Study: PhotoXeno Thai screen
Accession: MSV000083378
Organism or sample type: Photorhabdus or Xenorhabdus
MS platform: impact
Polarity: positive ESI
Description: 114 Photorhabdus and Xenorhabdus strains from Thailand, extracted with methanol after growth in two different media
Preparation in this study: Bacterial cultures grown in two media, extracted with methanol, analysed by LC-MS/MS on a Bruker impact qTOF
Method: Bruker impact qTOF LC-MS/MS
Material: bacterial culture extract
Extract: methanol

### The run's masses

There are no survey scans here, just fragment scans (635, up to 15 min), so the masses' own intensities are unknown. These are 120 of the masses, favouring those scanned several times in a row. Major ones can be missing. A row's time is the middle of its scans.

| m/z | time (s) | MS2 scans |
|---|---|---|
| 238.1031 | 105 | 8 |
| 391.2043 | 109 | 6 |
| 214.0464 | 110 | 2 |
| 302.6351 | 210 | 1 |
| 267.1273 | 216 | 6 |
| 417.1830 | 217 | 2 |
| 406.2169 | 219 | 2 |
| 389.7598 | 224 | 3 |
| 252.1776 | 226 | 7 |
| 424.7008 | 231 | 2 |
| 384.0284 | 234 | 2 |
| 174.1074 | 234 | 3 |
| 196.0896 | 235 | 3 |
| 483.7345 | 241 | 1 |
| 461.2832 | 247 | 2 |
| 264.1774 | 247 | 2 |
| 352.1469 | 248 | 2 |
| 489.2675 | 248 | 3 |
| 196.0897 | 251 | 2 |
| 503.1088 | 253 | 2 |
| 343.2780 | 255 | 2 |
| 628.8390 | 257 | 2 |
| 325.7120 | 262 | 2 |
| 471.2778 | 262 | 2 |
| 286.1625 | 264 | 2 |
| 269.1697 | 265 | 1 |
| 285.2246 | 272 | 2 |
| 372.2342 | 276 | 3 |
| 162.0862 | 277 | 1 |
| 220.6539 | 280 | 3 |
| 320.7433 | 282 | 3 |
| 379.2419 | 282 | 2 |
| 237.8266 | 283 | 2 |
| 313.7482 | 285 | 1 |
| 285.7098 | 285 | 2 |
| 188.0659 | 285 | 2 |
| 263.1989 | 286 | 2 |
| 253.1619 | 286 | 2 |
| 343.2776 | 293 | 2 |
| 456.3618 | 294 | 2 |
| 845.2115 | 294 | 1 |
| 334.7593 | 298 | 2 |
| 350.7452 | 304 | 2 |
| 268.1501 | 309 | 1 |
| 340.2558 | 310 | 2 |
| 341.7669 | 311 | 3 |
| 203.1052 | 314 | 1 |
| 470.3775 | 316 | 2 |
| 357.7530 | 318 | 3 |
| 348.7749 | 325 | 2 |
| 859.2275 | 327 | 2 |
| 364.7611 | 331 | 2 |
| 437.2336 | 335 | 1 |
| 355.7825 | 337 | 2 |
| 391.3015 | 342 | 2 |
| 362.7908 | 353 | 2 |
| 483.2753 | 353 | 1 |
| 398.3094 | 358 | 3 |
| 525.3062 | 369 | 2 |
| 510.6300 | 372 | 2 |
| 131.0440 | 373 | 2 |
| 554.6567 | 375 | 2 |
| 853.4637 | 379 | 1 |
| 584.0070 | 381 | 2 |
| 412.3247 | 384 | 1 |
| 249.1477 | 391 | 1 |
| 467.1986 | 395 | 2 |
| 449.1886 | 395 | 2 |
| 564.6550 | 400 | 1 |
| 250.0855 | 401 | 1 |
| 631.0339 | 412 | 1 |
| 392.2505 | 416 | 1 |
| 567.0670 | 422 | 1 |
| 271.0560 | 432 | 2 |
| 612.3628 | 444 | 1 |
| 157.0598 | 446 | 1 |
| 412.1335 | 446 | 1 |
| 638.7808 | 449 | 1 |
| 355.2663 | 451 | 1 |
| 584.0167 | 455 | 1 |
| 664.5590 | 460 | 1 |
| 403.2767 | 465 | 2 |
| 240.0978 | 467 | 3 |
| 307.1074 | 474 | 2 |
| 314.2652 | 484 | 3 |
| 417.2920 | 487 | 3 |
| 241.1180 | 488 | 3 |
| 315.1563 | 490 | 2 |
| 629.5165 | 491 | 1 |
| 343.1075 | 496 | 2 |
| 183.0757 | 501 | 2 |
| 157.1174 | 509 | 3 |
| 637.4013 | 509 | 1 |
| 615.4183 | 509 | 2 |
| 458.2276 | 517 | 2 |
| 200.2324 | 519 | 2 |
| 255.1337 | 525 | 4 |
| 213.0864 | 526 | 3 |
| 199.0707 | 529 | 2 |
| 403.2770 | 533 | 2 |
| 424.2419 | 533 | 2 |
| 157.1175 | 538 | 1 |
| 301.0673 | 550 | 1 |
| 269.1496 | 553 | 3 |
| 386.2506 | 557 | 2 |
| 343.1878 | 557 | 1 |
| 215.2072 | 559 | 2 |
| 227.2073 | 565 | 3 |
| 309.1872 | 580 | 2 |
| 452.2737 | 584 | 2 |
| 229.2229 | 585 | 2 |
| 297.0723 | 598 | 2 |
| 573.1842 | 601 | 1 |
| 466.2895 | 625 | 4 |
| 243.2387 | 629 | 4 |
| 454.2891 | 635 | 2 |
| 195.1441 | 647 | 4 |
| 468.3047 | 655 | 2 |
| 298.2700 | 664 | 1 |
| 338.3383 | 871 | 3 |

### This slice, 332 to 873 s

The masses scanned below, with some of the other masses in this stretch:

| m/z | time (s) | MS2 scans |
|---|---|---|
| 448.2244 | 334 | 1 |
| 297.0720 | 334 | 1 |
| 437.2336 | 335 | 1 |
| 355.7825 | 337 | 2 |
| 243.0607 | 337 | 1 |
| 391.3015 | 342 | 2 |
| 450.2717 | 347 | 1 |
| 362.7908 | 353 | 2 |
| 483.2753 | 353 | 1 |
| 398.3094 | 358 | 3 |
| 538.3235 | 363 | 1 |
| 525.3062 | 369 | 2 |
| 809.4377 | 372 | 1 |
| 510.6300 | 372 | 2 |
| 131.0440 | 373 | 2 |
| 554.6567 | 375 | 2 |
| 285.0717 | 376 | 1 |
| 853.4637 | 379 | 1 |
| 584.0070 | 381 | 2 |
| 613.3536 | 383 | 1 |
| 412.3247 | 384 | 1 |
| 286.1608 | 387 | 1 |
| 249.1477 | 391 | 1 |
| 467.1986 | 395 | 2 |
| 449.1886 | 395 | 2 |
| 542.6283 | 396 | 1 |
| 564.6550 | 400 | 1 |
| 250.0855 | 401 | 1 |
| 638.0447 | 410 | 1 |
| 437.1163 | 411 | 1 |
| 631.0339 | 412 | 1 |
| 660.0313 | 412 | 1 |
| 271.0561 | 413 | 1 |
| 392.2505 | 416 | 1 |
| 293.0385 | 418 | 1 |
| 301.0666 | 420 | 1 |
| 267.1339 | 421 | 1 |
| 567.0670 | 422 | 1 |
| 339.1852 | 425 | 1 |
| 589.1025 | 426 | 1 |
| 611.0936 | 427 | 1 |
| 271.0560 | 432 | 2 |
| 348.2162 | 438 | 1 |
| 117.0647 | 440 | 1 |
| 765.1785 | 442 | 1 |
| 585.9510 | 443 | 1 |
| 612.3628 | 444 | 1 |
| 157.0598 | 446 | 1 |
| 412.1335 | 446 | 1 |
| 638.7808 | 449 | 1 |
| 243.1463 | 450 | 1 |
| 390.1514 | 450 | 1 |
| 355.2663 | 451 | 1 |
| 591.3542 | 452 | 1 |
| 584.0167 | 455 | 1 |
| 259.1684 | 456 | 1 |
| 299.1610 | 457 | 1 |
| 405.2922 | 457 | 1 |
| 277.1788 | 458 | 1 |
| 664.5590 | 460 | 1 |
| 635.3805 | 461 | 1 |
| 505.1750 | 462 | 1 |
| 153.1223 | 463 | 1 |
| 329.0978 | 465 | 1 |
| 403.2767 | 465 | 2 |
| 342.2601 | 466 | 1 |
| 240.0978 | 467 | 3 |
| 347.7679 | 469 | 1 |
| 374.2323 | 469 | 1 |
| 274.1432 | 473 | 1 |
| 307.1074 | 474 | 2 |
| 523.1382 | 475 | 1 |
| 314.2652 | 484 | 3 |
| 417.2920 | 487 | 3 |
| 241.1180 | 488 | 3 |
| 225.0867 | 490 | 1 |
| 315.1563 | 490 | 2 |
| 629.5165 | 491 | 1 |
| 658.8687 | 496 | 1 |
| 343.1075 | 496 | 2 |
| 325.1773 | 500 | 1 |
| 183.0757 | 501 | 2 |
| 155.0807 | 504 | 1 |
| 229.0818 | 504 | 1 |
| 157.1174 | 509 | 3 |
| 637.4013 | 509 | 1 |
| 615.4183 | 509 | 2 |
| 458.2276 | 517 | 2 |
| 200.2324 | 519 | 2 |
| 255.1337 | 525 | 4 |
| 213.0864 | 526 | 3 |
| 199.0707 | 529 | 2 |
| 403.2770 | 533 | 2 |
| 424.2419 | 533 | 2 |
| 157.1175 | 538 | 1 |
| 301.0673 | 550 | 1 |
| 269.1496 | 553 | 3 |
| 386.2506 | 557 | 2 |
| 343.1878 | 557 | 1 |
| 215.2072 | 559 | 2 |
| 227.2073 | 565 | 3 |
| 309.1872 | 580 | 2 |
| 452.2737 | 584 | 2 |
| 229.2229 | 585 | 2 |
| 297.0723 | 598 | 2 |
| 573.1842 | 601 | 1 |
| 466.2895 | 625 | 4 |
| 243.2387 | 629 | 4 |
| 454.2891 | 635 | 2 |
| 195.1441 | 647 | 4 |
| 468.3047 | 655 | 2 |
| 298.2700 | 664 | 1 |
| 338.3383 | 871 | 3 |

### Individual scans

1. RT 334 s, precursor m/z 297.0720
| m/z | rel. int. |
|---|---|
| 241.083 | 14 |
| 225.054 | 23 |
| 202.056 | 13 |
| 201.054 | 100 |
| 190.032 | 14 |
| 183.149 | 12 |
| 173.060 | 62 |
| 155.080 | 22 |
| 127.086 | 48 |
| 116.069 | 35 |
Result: Ion formula probably C17H13O5+. This scan alone may not settle the call.
Peak formulas, by exact mass: 173.060: C11H9O2+; 201.054: C12H9O3+; 225.054: C14H9O3+; 241.083: C15H13O3+

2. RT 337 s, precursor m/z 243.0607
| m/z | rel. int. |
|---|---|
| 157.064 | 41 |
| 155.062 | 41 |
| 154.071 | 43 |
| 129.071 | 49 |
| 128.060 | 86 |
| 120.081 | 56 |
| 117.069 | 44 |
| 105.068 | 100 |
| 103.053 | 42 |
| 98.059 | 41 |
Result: Formula candidates: C10H15N2OS2+ 0.18. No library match.

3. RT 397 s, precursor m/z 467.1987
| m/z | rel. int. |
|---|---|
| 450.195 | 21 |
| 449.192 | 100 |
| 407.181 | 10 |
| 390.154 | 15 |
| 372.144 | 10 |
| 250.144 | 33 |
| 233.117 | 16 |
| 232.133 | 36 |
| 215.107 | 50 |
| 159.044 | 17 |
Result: C22H31N2O9+; most likely C22H30N2O9 as [M+H]+. No structure assigned.
Peak formulas, by exact mass: 159.044: C10H7O2+; 215.107: C14H15O2+; 232.133: C14H18NO2+; 233.117: C14H17O3+; 250.144: C14H20NO3+; 372.144: C20H22NO6+; 390.154: C20H24NO7+; 407.181: C20H27N2O7+; 449.192: C22H29N2O8+

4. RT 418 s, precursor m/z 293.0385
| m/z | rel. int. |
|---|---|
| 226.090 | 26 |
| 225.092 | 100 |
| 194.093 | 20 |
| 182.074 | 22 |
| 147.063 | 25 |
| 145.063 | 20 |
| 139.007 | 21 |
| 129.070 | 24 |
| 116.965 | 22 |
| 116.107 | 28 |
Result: Formula: undetermined. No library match.

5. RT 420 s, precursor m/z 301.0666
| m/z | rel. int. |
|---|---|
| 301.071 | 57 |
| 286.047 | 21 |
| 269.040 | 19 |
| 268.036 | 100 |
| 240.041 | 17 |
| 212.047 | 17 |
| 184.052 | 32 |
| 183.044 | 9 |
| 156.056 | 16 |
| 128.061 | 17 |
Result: Ion formula probably C16H13O6+. This scan alone may not settle the call.
Peak formulas, by exact mass: 183.044: C12H7O2+; 301.071: precursor

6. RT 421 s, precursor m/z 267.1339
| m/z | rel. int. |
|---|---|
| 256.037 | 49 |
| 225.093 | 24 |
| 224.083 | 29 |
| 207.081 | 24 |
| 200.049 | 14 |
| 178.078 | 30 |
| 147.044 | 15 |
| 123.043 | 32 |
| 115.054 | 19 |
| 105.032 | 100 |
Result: Ion formula probably C16H20NaO2+. Another ion of the same compound would help confirm this.

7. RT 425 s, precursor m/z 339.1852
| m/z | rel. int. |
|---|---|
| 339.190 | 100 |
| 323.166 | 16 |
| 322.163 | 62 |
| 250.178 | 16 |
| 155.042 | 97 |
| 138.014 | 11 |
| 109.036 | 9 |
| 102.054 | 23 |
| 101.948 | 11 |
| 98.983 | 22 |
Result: C15H28N2NaO5+; most likely C15H28N2O5 as [M+Na]+. No structure assigned.
Chance of each structure for C15H28N2O5 [M+Na]+: 3-hydroxyundecanoyl asparagine, CCCCCCCCC(O)CC(=O)NC(CC(N)=O)C(=O)O (in silico), p=0.11; 4-amino-2-(decoxycarbonylamino)-4-oxobutanoic acid, CCCCCCCCCCOC(=O)NC(CC(N)=O)C(=O)O, p=0.08; CCCCCCC(O)CCCC(=O)NC(CC(N)=O)C(=O)O (in silico), p=0.03; other, p=0.78
Peak formulas, by exact mass: 102.054: C4H8NO2+; 109.036: C3H6N2NaO+; 138.014: C4H5NNaO3+; 155.042: C4H8N2NaO3+; 322.163: C15H25NNaO5+; 339.190: precursor

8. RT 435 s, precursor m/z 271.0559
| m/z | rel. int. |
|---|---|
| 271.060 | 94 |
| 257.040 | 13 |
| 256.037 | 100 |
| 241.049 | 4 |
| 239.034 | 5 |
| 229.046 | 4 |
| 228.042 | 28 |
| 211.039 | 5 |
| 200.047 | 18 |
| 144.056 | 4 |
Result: Ion formula probably C15H11O5+. This scan alone may not settle the call.
Peak formulas, by exact mass: 211.039: C13H7O3+; 241.049: C14H9O4+; 271.060: precursor

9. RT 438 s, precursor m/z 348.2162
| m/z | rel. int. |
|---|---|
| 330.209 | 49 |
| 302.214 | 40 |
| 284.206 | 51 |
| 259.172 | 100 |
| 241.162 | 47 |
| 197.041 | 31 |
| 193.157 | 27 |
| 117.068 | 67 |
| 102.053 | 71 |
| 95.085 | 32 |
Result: C17H34NO4S+; most likely C17H33NO4S as [M+H]+. No structure assigned. Class: Carboxylic acids and derivatives. This scan alone may not settle the call.
Chance of each structure for C17H33NO4S [M+H]+: NC(CCSCCCCCCCCCCCCC(=O)O)C(=O)O (in silico), p=0.16; other, p=0.84
Peak formulas, by exact mass: 95.085: C7H11+; 102.053: C4H8NO2+; 117.068: C9H9+; 193.157: C13H21O+; 241.162: C14H25OS+; 259.172: C14H27O2S+; 284.206: C16H30NOS+; 302.214: C16H32NO2S+; 330.209: C17H32NO3S+

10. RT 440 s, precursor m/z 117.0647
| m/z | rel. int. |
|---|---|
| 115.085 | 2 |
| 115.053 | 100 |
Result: Ion formula probably C4H9N2O2+. This scan alone may not settle the call. Some main peaks are unassigned, so the spectrum may be mixed.

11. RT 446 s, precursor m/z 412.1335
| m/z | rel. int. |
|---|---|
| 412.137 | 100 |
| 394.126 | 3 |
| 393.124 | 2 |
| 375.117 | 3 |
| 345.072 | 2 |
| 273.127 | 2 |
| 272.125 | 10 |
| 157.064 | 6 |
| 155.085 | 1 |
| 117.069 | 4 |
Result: [M+Na]+ of C20H23NO7; best candidate, uncertain: AI-77-F, CC(C)CC(NC(=O)C(O)C1C=CC(=O)O1)C1Cc2cccc(O)c2C(=O)O1. This scan alone may not settle the call.
Chance of each structure for C20H23NO7 [M+Na]+: AI-77-F, CC(C)CC(NC(=O)C(O)C1C=CC(=O)O1)C1Cc2cccc(O)c2C(=O)O1, p=0.56; CC(CO)CC(NC(=O)C(O)C1C=CC(=O)O1)C1Cc2ccccc2C(=O)O1 (in silico), p=0.03; other, p=0.41
Peak formulas, by exact mass: 117.069: C9H9+; 155.085: C12H11+; 157.064: C11H9O+; 394.126: C20H21NNaO6+; 412.137: precursor

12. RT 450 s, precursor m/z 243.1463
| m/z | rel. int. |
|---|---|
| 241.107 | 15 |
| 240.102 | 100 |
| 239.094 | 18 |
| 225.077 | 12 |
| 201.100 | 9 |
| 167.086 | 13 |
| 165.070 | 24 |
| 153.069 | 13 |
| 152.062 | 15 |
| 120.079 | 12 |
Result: Ion formula probably C15H19N2O+. This scan alone may not settle the call. Some main peaks are unassigned, so the spectrum may be mixed.

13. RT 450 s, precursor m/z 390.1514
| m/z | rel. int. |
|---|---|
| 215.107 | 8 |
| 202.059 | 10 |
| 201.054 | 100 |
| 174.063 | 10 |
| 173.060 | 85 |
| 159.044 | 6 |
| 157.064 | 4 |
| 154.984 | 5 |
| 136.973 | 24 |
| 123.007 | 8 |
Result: Elutes with scan 11, and together they fit one molecule, C20H23NO7, as [M+Na]+ there and [M+H]+ here. That would make the ion C20H24NO7+.
Peak formulas, by exact mass: 157.064: C11H9O+; 159.044: C10H7O2+; 173.060: C11H9O2+; 201.054: C12H9O3+; 215.107: C14H15O2+

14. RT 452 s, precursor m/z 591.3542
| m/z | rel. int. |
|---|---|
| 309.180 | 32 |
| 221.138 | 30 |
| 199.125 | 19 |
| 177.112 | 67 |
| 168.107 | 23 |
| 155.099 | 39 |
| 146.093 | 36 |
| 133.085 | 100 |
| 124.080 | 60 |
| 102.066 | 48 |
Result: [M+H]+ of C26H54O14; best candidate, uncertain: HO-PEG13-OH, OCCOCCOCCOCCOCCOCCOCCOCCOCCOCCOCCOCCOCCO. Class: Organooxygen compounds.
Chance of each structure for C26H54O14 [M+H]+: HO-PEG13-OH, OCCOCCOCCOCCOCCOCCOCCOCCOCCOCCOCCOCCOCCO, p=0.59; other, p=0.41
Peak formulas, by exact mass: 133.085: C6H13O3+; 177.112: C8H17O4+; 221.138: C10H21O5+; 309.180: C21H25O2+

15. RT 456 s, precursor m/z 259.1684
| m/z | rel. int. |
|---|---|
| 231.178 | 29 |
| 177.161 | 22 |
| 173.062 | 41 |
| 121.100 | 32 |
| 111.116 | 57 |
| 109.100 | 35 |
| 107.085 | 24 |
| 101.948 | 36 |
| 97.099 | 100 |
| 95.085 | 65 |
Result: C17H23O2+; most likely C17H22O2 as [M+H]+. No structure assigned. This scan alone may not settle the call.
Chance of each structure for C17H22O2 [M+H]+: 3,7-dimethylocta-1,6-dien-3-yl benzoate, C=CC(C)(CCC=C(C)C)OC(=O)c1ccccc1, p=0.24; other, p=0.76
Peak formulas, by exact mass: 95.085: C7H11+; 97.099: C7H13+; 107.085: C8H11+; 109.100: C8H13+; 111.116: C8H15+; 121.100: C9H13+

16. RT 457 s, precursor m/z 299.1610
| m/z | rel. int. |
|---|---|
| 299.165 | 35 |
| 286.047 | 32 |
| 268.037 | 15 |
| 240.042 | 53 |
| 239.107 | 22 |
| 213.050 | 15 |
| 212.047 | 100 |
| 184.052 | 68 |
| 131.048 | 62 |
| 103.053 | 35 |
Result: Likely calcium adduct ion: CaC13H27N2O3+.

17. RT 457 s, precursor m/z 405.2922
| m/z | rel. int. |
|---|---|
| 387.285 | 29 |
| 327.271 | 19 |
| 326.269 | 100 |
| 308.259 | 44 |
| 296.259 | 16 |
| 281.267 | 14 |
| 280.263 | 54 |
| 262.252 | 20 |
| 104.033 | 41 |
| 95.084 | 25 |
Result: C20H41N2O6+; most likely C20H40N2O6 as [M+H]+. No structure assigned.
Peak formulas, by exact mass: 95.084: C7H11+; 104.033: C3H6NO3+; 262.252: C18H32N+; 280.263: C18H34NO+; 296.259: C18H34NO2+; 308.259: C19H34NO2+; 326.269: C19H36NO3+; 387.285: C20H39N2O5+

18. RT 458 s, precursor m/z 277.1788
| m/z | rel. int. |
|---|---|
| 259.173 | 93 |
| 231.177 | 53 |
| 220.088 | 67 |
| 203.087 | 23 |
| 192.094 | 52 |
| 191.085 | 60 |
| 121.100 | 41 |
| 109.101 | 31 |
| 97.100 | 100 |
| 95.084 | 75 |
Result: C14H29O3S+; most likely C14H28O3S as [M+H]+. No structure assigned. This scan alone may not settle the call.
Peak formulas, by exact mass: 95.084: C7H11+; 97.100: C7H13+; 109.101: C8H13+; 121.100: C9H13+; 231.177: C13H27OS+; 259.173: C14H27O2S+

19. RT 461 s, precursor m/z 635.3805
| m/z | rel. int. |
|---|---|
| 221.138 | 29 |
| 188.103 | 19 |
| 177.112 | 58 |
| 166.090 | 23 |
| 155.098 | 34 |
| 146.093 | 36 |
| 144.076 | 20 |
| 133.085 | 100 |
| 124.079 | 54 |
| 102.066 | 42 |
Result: Likely HO-PEG14-OH, OCCOCCOCCOCCOCCOCCOCCOCCOCCOCCOCCOCCOCCOCCO or a close isomer (C28H58O15, [M+H]+). Class: Organooxygen compounds.
Chance of each structure for C28H58O15 [M+H]+: HO-PEG14-OH, OCCOCCOCCOCCOCCOCCOCCOCCOCCOCCOCCOCCOCCOCCO, p=0.43; other, p=0.57
Peak formulas, by exact mass: 133.085: C6H13O3+; 177.112: C8H17O4+; 221.138: C10H21O5+

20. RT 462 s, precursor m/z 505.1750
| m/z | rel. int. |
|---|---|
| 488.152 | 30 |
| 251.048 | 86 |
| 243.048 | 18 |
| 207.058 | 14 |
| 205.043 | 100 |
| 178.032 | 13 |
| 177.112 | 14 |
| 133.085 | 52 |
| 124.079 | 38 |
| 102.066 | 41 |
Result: C28H29N2O5S+; most likely C28H28N2O5S as [M+H]+. No structure assigned. This scan alone may not settle the call.
Peak formulas, by exact mass: 178.032: C9H8NOS+; 205.043: C10H9N2OS+; 207.058: C10H11N2OS+; 243.048: C14H11O2S+; 488.152: C28H26NO5S+

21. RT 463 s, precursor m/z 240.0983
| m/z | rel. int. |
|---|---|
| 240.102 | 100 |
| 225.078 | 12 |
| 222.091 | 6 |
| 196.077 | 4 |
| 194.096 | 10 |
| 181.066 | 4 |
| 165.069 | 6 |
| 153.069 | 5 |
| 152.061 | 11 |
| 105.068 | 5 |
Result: Ion formula probably C15H14NO2+.
Peak formulas, by exact mass: 105.068: C8H9+; 153.069: C12H9+; 165.069: C13H9+; 181.066: C13H9O+; 194.096: C14H12N+; 196.077: C13H10NO+; 222.091: C15H12NO+; 240.102: precursor

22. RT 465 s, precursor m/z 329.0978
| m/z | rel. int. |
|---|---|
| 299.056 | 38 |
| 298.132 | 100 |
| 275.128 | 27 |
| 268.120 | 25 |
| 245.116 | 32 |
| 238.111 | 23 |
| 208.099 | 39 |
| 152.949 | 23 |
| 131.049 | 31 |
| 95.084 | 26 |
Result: Ion formula probably C18H17O6+. This scan alone may not settle the call. Some main peaks are unassigned, so the spectrum may be mixed.

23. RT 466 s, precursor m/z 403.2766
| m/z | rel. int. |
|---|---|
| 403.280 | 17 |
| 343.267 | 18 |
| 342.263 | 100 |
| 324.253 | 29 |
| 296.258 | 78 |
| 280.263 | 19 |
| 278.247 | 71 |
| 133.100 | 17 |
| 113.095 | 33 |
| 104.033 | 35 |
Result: Low-mass fragments fit 104.033 C3H6NO3+. Formula candidates: C20H39N2O6+ 0.18. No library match.

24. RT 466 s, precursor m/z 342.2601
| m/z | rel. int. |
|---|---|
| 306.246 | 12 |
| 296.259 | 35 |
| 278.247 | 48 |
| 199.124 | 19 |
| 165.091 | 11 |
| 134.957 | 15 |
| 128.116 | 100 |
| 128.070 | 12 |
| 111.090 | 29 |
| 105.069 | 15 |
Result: Ion formula C19H36NO4+; adduct and structure open. This scan alone may not settle the call.

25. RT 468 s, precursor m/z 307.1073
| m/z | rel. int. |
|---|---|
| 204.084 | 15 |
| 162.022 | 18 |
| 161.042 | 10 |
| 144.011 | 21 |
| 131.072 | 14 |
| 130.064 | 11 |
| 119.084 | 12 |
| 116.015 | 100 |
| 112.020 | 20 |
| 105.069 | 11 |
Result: Formula candidates: C15H19N2O3S+ 0.08. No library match.

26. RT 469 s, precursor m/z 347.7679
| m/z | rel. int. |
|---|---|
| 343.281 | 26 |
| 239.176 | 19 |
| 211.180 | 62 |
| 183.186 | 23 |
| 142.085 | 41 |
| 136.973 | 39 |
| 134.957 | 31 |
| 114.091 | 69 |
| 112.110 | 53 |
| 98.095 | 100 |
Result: Low-mass fragments fit 112.110 C7H14N+, 98.095 C6H12N+. Formula: undetermined. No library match.

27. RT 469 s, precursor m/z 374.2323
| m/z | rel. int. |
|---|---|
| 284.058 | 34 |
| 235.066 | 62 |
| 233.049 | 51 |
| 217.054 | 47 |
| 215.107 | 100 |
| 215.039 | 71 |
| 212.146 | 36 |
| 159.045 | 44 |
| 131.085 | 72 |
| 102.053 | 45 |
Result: Low-mass fragments fit 102.053 C4H8NO2+. Formula: undetermined. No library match.

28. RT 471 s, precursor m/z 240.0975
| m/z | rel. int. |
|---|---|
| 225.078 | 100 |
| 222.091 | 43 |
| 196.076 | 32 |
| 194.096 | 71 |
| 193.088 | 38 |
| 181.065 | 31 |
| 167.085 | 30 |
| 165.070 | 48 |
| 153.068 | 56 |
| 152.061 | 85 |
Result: Ion formula probably C15H14NO2+.
Peak formulas, by exact mass: 153.068: C12H9+; 165.070: C13H9+; 167.085: C13H11+; 181.065: C13H9O+; 194.096: C14H12N+; 196.076: C13H10NO+; 222.091: C15H12NO+

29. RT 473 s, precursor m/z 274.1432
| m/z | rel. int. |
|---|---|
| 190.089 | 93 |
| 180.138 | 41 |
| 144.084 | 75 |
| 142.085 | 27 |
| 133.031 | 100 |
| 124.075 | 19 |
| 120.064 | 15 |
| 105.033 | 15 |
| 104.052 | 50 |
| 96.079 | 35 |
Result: Ion formula probably C16H20NO3+. This scan alone may not settle the call. Some main peaks are unassigned, so the spectrum may be mixed.

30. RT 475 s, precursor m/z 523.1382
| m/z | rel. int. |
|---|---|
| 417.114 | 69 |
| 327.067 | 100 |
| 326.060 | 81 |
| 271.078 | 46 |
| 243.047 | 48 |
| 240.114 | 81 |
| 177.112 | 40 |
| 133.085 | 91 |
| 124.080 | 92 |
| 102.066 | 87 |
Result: Ion formula probably C28H27O8S+.
Peak formulas, by exact mass: 327.067: C18H15O4S+

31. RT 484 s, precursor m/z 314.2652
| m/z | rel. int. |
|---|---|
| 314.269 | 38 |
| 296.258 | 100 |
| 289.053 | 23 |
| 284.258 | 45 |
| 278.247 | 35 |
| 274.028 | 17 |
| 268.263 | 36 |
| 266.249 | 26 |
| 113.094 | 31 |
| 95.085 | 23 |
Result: Ion formula C18H36NO3+; adduct and structure open.
Peak formulas, by exact mass: 95.085: C7H11+; 113.094: C7H13O+; 266.249: C17H32NO+; 268.263: C17H34NO+; 278.247: C18H32NO+; 284.258: C17H34NO2+; 296.258: C18H34NO2+; 314.269: precursor

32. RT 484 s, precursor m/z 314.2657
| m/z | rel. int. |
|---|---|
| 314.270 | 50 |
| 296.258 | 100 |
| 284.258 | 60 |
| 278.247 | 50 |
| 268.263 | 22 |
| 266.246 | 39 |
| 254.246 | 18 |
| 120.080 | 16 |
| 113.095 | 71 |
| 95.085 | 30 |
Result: Ion formula C18H36NO3+; adduct and structure open.
Peak formulas, by exact mass: 95.085: C7H11+; 113.095: C7H13O+; 120.080: C8H10N+; 254.246: C16H32NO+; 266.246: C17H32NO+; 268.263: C17H34NO+; 278.247: C18H32NO+; 284.258: C17H34NO2+; 296.258: C18H34NO2+; 314.270: precursor

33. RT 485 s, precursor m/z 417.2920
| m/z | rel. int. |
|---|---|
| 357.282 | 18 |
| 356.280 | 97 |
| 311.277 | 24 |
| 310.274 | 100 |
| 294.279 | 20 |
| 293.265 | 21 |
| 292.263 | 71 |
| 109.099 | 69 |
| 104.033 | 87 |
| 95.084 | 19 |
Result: C21H41N2O6+; most likely C21H40N2O6 as [M+H]+. No structure assigned.
Peak formulas, by exact mass: 95.084: C7H11+; 104.033: C3H6NO3+; 109.099: C8H13+; 292.263: C19H34NO+; 294.279: C19H36NO+; 310.274: C19H36NO2+; 356.280: C20H38NO4+

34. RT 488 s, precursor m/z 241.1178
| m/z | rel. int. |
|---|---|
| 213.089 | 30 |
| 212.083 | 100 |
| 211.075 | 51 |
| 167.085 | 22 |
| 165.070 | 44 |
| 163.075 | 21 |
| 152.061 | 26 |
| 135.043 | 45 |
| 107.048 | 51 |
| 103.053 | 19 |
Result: Ion formula probably C16H17O2+. May be an in-source fragment.
Peak formulas, by exact mass: 103.053: C8H7+; 107.048: C7H7O+; 135.043: C8H7O2+; 163.075: C10H11O2+; 165.070: C13H9+; 167.085: C13H11+; 211.075: C14H11O2+; 213.089: C14H13O2+

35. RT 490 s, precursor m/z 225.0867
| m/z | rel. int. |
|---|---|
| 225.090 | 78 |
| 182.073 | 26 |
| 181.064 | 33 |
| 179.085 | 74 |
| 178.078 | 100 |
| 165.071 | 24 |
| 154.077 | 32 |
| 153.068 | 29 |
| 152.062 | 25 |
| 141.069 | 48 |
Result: C15H13O2+; most likely C15H12O2 as [M+H]+. No structure assigned.
Peak formulas, by exact mass: 141.069: C11H9+; 153.068: C12H9+; 165.071: C13H9+; 179.085: C14H11+; 181.064: C13H9O+; 225.090: precursor

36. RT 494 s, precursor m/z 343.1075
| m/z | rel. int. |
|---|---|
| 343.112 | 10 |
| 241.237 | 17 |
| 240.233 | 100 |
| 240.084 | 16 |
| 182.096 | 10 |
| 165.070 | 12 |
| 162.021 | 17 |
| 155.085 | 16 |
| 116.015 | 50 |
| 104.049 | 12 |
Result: Ion formula probably C18H19N2O3S+.
Peak formulas, by exact mass: 104.049: C7H6N+; 116.015: C4H6NOS+; 155.085: C12H11+; 162.021: C5H8NO3S+; 182.096: C13H12N+; 240.084: C15H14NS+; 343.112: precursor

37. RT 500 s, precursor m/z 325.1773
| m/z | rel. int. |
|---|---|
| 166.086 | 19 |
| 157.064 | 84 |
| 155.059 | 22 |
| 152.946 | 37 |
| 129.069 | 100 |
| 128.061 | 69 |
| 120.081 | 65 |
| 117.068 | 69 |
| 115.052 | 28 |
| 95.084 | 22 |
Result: Formula candidates: C13H29N2O5S+ 0.09. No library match.

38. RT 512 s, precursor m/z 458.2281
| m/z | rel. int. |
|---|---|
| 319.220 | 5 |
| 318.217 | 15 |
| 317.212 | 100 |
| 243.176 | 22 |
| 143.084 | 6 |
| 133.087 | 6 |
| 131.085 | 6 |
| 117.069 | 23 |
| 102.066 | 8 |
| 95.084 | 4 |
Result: Lipid: LPE 17:5 (C22H36NO7P, [M+H]+).
Peak formulas, by exact mass: 95.084: C7H11+; 117.069: C9H9+; 131.085: C10H11+; 133.087: C6H13O3+; 143.084: C11H11+; 317.212: C20H29O3+

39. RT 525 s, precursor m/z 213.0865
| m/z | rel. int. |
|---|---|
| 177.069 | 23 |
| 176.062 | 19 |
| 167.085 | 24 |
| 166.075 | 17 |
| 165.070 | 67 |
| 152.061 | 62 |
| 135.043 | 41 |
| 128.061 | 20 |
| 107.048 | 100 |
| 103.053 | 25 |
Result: Ion formula C14H13O2+; adduct and structure open.
Peak formulas, by exact mass: 103.053: C8H7+; 107.048: C7H7O+; 135.043: C8H7O2+; 165.070: C13H9+; 167.085: C13H11+; 177.069: C14H9+

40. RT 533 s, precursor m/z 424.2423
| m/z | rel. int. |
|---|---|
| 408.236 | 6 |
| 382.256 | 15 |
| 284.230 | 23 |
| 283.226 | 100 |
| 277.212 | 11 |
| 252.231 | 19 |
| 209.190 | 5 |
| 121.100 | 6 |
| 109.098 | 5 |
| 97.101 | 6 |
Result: Fragments are those of a lysophosphatidylethanolamine. Mass fits LPE 14:1, C19H38NO7P, as [M+H]+.
Peak formulas, by exact mass: 97.101: C7H13+; 121.100: C9H13+; 209.190: C14H25O+; 252.231: C16H30NO+; 277.212: C18H29O2+; 283.226: C17H31O3+

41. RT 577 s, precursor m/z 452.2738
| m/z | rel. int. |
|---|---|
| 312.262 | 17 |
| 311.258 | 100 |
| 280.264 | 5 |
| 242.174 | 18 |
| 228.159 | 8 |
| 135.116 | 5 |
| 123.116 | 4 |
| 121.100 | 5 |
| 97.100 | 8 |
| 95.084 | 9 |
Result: Level 3: LPE 16:1 | C21H42NO7P | [M+H]+.
Peak formulas, by exact mass: 95.084: C7H11+; 97.100: C7H13+; 121.100: C9H13+; 135.116: C10H15+; 228.159: C12H22NO3+; 242.174: C13H24NO3+; 280.264: C18H34NO+; 311.258: C19H35O3+

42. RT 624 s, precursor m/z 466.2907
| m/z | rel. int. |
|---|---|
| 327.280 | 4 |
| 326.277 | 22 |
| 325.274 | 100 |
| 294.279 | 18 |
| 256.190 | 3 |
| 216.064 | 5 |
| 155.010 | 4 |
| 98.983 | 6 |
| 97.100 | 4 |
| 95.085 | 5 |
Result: LPE 17:1, C22H44NO7P, [M+H]+; lysophosphatidylethanolamine by its class-specific fragments.
Peak formulas, by exact mass: 95.085: C7H11+; 97.100: C7H13+; 98.983: H4O4P+; 294.279: C19H36NO+; 325.274: C20H37O3+

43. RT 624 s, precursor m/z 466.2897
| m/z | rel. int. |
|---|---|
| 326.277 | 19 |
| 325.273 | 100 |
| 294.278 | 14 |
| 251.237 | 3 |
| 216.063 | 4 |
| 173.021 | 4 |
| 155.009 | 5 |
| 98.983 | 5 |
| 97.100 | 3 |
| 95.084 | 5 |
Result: Lipid: LPE 17:1 (C22H44NO7P, [M+H]+). The chain is known only by its carbons and double bonds.
Peak formulas, by exact mass: 95.084: C7H11+; 98.983: H4O4P+; 155.009: C3H8O5P+; 294.278: C19H36NO+; 325.273: C20H37O3+

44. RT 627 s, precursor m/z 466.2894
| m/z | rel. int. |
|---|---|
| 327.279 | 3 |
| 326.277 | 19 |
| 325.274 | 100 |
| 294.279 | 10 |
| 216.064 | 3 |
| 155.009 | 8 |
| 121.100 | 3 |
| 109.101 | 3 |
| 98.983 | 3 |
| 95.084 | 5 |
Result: LPE 17:1, C22H44NO7P, [M+H]+; lysophosphatidylethanolamine by its class-specific fragments. The chain is known only by its carbons and double bonds.
Peak formulas, by exact mass: 95.084: C7H11+; 155.009: C3H8O5P+; 294.279: C19H36NO+; 325.274: C20H37O3+

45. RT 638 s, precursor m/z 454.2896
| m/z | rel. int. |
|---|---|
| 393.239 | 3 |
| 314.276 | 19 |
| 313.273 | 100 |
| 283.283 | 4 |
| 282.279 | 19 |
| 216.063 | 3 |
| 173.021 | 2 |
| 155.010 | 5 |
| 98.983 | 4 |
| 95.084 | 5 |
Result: lysophosphatidylethanolamine; LPE 16:0; C21H44NO7P; [M+H]+.
Peak formulas, by exact mass: 95.084: C7H11+; 98.983: H4O4P+; 155.010: C3H8O5P+; 282.279: C18H36NO+; 313.273: C19H37O3+

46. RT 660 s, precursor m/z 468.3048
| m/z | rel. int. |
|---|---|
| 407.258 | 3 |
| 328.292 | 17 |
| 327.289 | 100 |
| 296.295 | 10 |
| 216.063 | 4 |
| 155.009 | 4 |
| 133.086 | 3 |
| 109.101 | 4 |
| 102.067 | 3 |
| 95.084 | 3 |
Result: Lipid: LPE 17:0 (C22H46NO7P, [M+H]+).
Peak formulas, by exact mass: 155.009: C3H8O5P+; 296.295: C19H38NO+; 327.289: C20H39O3+

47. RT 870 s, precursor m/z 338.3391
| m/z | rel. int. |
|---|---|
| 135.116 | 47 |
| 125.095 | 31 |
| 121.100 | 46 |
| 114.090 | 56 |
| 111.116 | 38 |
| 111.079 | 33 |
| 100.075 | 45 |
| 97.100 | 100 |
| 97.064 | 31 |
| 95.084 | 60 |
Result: Tentative: FA 22:1 amide (C22H43NO, [M+H]+). Belongs to fatty acid amide.
Peak formulas, by exact mass: 95.084: C7H11+; 97.100: C7H13+; 100.075: C5H10NO+; 111.116: C8H15+; 114.090: C6H12NO+; 121.100: C9H13+; 125.095: C8H13O+; 135.116: C10H15+

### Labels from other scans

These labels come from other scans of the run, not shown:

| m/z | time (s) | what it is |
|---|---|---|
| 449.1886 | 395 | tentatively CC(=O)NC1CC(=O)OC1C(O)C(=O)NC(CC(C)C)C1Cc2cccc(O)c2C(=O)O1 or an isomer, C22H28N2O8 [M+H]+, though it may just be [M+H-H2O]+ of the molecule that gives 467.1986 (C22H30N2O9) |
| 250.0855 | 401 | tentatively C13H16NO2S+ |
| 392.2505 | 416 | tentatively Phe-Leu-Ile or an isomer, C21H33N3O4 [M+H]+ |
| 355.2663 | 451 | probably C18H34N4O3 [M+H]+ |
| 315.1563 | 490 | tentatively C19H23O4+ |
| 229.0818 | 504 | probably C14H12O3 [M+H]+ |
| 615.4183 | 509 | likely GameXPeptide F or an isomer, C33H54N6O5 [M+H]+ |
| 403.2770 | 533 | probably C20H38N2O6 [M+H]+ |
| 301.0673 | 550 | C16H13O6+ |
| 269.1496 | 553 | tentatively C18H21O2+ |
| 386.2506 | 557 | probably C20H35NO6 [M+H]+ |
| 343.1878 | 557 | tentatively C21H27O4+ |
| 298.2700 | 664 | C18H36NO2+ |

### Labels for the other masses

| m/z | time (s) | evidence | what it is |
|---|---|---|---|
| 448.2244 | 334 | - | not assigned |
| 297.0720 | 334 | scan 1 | tentatively C17H13O5+ |
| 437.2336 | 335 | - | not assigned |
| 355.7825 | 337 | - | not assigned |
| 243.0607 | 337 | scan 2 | not assigned |
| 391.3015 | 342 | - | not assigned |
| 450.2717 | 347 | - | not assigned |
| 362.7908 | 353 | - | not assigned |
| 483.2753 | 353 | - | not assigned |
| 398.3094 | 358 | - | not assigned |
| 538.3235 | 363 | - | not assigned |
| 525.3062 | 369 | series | likely an ethoxylated polymer, in a series with steps of C2H4O |
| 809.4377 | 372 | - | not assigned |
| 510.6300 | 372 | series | likely an ethoxylated polymer, in a series with steps of C2H4O |
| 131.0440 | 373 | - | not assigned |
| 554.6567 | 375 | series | likely an ethoxylated polymer, in a series with steps of C2H4O |
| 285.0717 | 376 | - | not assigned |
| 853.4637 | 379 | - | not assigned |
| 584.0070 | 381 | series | likely an ethoxylated polymer, in a series with steps of C2H4O |
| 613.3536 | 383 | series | likely an ethoxylated polymer, in a series with steps of C2H4O |
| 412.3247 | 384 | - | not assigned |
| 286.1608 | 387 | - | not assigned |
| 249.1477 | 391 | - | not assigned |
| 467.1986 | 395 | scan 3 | probably C22H30N2O9 [M+H]+ |
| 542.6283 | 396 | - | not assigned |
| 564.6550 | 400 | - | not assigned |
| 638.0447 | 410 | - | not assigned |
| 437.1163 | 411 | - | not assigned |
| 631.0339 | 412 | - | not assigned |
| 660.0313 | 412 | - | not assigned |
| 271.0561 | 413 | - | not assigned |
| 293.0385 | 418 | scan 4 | not assigned |
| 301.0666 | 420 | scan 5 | tentatively C16H13O6+ |
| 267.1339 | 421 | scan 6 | tentatively C16H20NaO2+ |
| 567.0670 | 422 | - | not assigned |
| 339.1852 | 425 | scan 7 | probably C15H28N2O5 [M+Na]+ |
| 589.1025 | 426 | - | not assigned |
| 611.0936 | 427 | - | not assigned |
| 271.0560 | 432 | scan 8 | tentatively C15H11O5+ |
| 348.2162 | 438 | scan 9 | probably C17H33NO4S [M+H]+ |
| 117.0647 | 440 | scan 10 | tentatively C4H9N2O2+ (the spectrum may be mixed) |
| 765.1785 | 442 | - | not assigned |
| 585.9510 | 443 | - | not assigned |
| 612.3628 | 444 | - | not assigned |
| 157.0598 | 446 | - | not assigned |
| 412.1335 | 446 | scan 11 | tentatively AI-77-F, C20H23NO7 [M+Na]+ |
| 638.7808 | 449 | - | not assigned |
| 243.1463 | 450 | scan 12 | tentatively C15H19N2O+ (the spectrum may be mixed) |
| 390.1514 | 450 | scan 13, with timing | probably [M+H]+ of the molecule that gives 412.1335 (tentatively AI-77-F) |
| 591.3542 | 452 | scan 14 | tentatively HO-PEG13-OH, C26H54O14 [M+H]+, usually a lab contaminant |
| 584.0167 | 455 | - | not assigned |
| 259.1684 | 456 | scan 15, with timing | probably C17H22O2 [M+H]+, though it may just be [M+H-H2O]+ of the molecule that gives 277.1788 (C14H28O3S) |
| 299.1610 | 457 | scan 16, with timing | probably [M+Na]+ of the molecule that gives 277.1788 (C14H28O3S) |
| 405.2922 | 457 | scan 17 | probably C20H40N2O6 [M+H]+ |
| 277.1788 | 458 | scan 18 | probably C14H28O3S [M+H]+ |
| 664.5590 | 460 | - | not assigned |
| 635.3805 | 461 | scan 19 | likely HO-PEG14-OH or an isomer, C28H58O15 [M+H]+, usually a lab contaminant |
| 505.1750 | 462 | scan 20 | probably C28H28N2O5S [M+H]+ |
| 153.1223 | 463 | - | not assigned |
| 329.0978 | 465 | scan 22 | tentatively C18H17O6+ (the spectrum may be mixed) |
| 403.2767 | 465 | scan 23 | not assigned |
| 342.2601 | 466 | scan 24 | probably C19H36NO4+ |
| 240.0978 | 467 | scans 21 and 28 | tentatively C15H14NO2+ |
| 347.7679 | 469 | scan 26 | not assigned |
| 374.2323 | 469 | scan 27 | not assigned |
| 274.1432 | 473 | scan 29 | tentatively C16H20NO3+ (the spectrum may be mixed) |
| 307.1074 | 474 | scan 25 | not assigned |
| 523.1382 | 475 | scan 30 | tentatively C28H27O8S+ |
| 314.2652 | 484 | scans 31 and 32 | C18H36NO3+ |
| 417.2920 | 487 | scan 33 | probably C21H40N2O6 [M+H]+ |
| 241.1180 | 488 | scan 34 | tentatively C16H17O2+ |
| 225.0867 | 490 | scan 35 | probably C15H12O2 [M+H]+ |
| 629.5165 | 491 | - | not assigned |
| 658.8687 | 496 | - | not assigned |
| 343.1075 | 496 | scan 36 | tentatively C18H19N2O3S+ |
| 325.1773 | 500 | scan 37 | not assigned |
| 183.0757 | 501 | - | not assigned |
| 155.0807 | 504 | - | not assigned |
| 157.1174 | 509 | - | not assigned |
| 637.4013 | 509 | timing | probably [M+Na]+ of the molecule that gives 615.4183 (likely GameXPeptide F or an isomer) |
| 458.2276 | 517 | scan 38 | LPE 17:5, C22H36NO7P [M+H]+ |
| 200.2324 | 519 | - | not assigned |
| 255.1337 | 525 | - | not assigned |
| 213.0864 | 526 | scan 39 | C14H13O2+ |
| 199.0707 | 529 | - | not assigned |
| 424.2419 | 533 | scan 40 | LPE 14:1, C19H38NO7P [M+H]+ |
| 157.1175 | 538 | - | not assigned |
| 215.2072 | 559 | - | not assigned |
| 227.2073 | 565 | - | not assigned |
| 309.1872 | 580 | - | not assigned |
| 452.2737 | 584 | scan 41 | LPE 16:1, C21H42NO7P [M+H]+ |
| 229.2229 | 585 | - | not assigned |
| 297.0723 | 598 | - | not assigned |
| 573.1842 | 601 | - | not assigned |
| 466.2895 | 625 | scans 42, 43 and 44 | LPE 17:1, C22H44NO7P [M+H]+ |
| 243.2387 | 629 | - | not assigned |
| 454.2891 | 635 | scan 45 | LPE 16:0, C21H44NO7P [M+H]+ |
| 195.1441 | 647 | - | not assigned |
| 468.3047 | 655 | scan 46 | LPE 17:0, C22H46NO7P [M+H]+ |
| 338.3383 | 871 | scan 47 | tentatively FA 22:1 amide or an isomer, C22H43NO [M+H]+, usually a lab contaminant |

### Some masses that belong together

- At 446 s, 2 masses probably come from one molecule, tentatively AI-77-F (C20H23NO7): 412.1335 [M+Na]+ and 390.1514 [M+H]+.
- At 458 s, 2 masses probably come from one molecule, C14H28O3S: 277.1788 [M+H]+ and 299.1610 [M+Na]+.
- At 509 s, 2 masses probably come from one molecule, likely GameXPeptide F or an isomer (C33H54N6O5): 615.4183 [M+H]+ and 637.4013 [M+Na]+.